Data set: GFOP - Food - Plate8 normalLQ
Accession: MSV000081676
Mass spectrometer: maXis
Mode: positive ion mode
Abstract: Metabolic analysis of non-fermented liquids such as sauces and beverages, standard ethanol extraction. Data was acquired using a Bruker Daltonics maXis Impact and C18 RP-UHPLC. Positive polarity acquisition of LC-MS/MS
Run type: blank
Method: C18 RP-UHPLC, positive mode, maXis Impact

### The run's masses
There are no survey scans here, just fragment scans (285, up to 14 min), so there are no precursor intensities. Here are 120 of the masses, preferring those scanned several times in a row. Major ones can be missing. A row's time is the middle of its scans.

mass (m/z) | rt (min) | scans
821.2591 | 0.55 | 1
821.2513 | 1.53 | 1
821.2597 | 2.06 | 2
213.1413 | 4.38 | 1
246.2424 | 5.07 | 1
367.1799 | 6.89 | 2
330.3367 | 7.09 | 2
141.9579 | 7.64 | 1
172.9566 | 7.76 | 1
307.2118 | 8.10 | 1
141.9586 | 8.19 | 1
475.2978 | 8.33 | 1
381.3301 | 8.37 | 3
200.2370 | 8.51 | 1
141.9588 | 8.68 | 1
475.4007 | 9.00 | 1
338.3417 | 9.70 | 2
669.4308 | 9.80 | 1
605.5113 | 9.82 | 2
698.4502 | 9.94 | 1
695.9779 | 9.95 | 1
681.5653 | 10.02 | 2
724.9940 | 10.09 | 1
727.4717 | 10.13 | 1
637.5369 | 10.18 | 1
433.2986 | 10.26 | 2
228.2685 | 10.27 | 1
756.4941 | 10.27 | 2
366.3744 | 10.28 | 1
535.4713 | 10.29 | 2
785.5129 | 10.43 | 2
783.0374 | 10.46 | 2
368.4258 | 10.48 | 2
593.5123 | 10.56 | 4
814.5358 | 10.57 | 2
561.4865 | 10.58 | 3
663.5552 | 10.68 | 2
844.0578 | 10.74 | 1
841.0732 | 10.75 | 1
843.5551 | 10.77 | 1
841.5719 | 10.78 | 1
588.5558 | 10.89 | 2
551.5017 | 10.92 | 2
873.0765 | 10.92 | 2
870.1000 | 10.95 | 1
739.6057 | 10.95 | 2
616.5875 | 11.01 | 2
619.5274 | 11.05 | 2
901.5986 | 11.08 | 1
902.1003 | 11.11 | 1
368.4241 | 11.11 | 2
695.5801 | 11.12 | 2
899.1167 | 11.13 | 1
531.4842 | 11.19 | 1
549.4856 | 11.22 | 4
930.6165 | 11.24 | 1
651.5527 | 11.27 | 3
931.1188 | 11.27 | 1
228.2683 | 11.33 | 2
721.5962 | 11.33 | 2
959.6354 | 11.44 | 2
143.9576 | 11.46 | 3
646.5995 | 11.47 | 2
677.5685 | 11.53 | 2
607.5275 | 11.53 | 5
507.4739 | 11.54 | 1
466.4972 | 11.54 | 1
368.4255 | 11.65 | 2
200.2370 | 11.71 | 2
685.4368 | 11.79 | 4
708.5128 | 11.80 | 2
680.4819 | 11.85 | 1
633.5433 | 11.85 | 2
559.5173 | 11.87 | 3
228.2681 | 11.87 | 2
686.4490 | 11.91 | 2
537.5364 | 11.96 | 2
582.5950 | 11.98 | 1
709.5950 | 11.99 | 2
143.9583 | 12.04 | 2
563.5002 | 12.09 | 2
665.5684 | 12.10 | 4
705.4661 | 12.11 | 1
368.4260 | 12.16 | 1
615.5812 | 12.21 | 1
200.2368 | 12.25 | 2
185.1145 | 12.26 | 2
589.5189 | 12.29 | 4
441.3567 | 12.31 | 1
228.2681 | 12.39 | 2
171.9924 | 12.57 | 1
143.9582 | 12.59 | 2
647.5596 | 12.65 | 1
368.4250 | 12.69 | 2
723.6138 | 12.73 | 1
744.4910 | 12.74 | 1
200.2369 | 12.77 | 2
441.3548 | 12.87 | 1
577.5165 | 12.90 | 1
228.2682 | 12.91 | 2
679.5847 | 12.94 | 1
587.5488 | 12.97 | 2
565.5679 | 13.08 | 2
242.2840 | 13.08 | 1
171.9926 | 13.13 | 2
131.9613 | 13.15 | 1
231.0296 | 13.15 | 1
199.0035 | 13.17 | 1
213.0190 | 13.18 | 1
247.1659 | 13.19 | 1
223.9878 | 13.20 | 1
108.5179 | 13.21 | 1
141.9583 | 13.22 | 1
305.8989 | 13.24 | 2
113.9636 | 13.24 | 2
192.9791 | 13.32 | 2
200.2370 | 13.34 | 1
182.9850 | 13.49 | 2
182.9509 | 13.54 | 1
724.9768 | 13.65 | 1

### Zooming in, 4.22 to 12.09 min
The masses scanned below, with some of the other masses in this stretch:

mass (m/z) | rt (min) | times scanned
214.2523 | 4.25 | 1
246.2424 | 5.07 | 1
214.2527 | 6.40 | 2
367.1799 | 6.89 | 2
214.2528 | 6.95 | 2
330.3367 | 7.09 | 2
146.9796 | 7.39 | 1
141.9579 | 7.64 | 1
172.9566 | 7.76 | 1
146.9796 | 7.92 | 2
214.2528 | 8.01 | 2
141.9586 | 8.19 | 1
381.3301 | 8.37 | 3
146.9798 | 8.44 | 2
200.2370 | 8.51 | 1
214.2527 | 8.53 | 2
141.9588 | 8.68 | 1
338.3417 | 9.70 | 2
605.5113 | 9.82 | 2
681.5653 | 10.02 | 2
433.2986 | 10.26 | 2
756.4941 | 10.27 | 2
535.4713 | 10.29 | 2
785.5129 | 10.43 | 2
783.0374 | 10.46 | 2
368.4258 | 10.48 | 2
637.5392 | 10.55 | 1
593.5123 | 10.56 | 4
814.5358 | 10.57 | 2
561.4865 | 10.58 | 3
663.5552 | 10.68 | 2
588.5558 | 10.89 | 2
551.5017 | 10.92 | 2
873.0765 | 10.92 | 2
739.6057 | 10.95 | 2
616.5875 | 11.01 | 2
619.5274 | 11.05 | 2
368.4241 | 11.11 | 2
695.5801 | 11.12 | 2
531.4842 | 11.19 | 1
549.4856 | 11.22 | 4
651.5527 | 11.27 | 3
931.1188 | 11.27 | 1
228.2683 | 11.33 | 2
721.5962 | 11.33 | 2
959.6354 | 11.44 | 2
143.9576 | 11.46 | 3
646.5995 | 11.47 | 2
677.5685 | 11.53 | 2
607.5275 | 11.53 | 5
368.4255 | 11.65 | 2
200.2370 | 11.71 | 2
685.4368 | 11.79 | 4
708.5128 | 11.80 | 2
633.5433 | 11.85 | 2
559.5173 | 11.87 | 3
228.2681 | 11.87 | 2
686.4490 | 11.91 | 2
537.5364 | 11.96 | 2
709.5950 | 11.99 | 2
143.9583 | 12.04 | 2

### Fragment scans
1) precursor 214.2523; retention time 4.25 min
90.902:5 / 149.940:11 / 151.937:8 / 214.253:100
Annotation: Tentative composition C14H32N+.

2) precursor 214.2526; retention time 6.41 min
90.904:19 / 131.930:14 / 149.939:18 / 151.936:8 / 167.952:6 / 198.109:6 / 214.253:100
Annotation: Reads as inorganic or metal-containing ion. Confidence 0.80.

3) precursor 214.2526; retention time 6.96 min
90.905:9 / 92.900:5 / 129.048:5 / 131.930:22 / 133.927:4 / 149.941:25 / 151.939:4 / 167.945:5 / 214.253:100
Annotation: Reads as inorganic or metal-containing ion. Confidence 0.80.

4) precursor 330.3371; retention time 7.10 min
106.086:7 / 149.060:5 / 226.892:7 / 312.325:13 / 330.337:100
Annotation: The ion is C20H44NO2+. Confidence 0.94.
Peak formulas, by exact mass:
- 312.325: C20H42NO+ loss of H2O
- 330.337: C20H44NO2+ (precursor)

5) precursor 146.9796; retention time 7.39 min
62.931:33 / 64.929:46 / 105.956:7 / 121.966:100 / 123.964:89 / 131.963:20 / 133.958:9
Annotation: Reads as inorganic or metal-containing ion. Confidence 0.80.

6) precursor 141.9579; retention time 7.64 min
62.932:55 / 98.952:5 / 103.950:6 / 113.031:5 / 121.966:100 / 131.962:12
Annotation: Reads as inorganic or metal-containing ion. Confidence 0.80.

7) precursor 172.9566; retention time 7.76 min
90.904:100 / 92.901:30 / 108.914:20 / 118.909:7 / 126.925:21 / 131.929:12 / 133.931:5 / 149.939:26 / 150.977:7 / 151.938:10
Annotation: Reads as inorganic or metal-containing ion. Confidence 0.80.

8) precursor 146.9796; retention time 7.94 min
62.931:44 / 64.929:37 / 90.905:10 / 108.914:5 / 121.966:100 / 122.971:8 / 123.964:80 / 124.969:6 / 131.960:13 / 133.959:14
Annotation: Reads as inorganic or metal-containing ion. Confidence 0.80.

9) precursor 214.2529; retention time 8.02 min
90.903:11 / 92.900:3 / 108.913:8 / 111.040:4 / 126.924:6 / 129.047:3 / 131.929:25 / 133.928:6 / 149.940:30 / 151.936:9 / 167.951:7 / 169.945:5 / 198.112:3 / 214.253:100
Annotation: Reads as inorganic or metal-containing ion. Confidence 0.80.

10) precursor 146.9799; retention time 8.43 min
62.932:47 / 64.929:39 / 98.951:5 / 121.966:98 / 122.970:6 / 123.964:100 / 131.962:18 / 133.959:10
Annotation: Reads as inorganic or metal-containing ion. Confidence 0.80.

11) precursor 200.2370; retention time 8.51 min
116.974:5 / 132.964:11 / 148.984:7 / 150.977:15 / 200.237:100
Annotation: The ion is C13H30N+.

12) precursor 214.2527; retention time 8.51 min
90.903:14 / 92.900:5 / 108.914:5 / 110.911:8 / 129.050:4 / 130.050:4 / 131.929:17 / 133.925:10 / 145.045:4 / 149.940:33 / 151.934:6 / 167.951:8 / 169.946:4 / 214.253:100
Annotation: Reads as inorganic or metal-containing ion. Confidence 0.80.

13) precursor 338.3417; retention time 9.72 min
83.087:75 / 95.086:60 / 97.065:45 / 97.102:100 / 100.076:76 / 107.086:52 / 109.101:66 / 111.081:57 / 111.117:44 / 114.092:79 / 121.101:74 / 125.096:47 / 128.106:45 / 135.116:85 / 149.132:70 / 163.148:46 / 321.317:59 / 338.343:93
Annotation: Lipid FA 22:1 amide (C22H43NO, [M+H]+), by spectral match. Compound class: fatty acid amide.
Peak formulas, by exact mass:
- 95.086: C7H11+
- 97.065: C6H9O+
- 97.102: C7H13+
- 100.076: C5H10NO+
- 107.086: C8H11+
- 109.101: C8H13+
- 111.081: C7H11O+
- 111.117: C8H15+
- 114.092: C6H12NO+
- 121.101: C9H13+
- 125.096: C8H13O+
- 128.106: C7H14NO+
- 135.116: C10H15+
- 149.132: C11H17+
- 163.148: C12H19+
- 321.317: C22H41O+ loss of NH3
- 338.343: C22H44NO+ (precursor)

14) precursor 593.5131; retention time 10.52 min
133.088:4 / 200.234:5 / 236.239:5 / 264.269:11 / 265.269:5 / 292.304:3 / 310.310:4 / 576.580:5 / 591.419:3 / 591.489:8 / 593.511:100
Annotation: Tentative composition C37H69O5+. A better scan would help confirm this.

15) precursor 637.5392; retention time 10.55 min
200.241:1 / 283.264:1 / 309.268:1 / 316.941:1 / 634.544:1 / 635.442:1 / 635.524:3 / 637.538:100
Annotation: Tentative composition C39H73O6+.

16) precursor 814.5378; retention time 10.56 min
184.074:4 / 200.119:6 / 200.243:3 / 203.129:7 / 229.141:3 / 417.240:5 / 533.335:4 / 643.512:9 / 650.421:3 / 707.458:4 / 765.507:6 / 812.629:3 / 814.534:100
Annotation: Level 4: C47H77NO8P+.
Peak formulas, by exact mass:
- 184.074: C5H15NO4P+
- 203.129: C10H19O4+
- 650.421: C36H61NO7P+ loss of C11H16O
- 765.507: C46H72NO6P+•
- 814.534: C47H77NO8P+ (precursor)

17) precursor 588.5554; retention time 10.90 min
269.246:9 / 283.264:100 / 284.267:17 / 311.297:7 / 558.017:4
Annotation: Candidate ion formulas, none certain: C35H74NO5+, score 0.61. Top candidate: [M+NH4]+ of C35H70O5. Under C35H74NO5+: assigned product ions: 283.264 C18H35O2+, 269.246 C17H33O2+. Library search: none.

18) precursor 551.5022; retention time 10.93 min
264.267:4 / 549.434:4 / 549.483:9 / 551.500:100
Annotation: Tentative composition C35H67O4+. A better scan would help confirm this.

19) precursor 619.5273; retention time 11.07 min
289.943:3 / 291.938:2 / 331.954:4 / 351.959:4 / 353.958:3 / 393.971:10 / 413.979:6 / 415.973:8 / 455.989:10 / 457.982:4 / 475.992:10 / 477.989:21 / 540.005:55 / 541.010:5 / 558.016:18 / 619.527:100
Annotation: The ion is C39H71O5+. Some main peaks are unassigned, so the spectrum may be mixed.

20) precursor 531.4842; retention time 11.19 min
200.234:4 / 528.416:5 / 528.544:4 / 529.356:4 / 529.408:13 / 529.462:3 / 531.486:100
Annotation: Tentative composition C32H64N2NaO2+. This ion alone may not settle the call.

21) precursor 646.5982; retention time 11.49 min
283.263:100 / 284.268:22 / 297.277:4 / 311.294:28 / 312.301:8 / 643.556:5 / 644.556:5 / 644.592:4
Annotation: Candidate ion formulas, none certain: C38H80NO6+, score 0.42. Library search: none.

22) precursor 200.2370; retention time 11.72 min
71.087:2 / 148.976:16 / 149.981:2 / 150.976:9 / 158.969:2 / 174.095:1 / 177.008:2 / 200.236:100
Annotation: Tentative composition C13H30N+.

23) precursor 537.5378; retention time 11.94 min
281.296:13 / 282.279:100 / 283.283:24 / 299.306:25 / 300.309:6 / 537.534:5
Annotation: Tentatively N-[2-(hexadecanoylamino)ethyl]hexadecanamide, CCCCCCCCCCCCCCCC(=O)NCCNC(=O)CCCCCCCCCCCCCCC or a related isomer (C34H68N2O2, [M+H]+). Confidence 0.68. Class: Fatty Acyls.
Peak formulas, by exact mass:
- 281.296: C18H37N2+
- 282.279: C18H36NO+
- 299.306: C18H39N2O+
- 537.534: C34H69N2O2+ (precursor)

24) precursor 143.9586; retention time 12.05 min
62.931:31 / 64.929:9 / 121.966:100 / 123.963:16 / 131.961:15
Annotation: Reads as inorganic or metal-containing ion. Confidence 0.80.

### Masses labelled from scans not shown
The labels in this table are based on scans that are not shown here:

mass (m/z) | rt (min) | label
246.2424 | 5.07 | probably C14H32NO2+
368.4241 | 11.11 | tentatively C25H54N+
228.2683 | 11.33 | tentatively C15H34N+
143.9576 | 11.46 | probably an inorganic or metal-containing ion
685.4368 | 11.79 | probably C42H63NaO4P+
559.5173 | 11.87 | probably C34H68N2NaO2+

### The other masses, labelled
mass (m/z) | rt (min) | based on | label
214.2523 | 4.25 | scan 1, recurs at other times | tentatively C14H32N+ (perhaps background, or a peak's tail)
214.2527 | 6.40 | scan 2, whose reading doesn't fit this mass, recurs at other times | not assigned (perhaps background, or a peak's tail)
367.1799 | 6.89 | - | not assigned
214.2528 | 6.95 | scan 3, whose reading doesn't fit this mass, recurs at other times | not assigned (perhaps background, or a peak's tail)
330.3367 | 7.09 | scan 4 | C20H44NO2+
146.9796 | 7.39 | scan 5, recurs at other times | probably an inorganic or metal-containing ion (perhaps background, or a peak's tail)
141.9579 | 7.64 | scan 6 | probably an inorganic or metal-containing ion
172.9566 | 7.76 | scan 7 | probably an inorganic or metal-containing ion
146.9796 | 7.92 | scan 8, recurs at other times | probably an inorganic or metal-containing ion (perhaps background, or a peak's tail)
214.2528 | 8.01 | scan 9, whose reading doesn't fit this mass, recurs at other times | not assigned (perhaps background, or a peak's tail)
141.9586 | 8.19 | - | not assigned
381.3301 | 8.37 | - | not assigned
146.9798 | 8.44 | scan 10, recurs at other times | probably an inorganic or metal-containing ion (perhaps background, or a peak's tail)
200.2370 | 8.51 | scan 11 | probably C13H30N+
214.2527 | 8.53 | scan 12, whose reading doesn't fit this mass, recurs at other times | not assigned (perhaps background, or a peak's tail)
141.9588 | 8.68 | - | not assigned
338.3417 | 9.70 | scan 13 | putatively FA 22:1 amide, C22H43NO [M+H]+, usually a lab contaminant
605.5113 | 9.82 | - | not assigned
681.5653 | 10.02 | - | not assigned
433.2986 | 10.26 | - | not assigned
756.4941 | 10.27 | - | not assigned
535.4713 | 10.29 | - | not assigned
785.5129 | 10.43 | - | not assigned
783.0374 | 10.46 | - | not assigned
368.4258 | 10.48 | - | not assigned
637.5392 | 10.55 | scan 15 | tentatively C39H73O6+
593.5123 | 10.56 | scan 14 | tentatively C37H69O5+
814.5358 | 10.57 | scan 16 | C47H77NO8P+
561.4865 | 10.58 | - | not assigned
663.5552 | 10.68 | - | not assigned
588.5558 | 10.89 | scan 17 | not assigned
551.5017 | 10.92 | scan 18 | tentatively C35H67O4+
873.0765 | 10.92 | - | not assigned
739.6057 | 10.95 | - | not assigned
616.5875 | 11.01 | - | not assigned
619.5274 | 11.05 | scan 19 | probably C39H71O5+ (the spectrum may be mixed)
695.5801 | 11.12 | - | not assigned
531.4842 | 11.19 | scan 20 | tentatively C32H64N2NaO2+
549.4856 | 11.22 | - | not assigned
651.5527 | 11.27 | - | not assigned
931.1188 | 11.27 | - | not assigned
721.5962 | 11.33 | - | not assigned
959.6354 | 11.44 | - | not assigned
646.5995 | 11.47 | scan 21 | not assigned
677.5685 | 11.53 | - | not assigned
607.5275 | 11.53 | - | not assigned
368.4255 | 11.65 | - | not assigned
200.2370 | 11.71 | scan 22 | tentatively C13H30N+
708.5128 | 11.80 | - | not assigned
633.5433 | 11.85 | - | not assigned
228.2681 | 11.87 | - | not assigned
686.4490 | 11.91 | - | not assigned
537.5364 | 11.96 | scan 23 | tentatively N-[2-(hexadecanoylamino)ethyl]hexadecanamide or an isomer, C34H68N2O2 [M+H]+, usually a lab contaminant
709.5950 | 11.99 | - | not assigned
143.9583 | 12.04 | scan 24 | probably an inorganic or metal-containing ion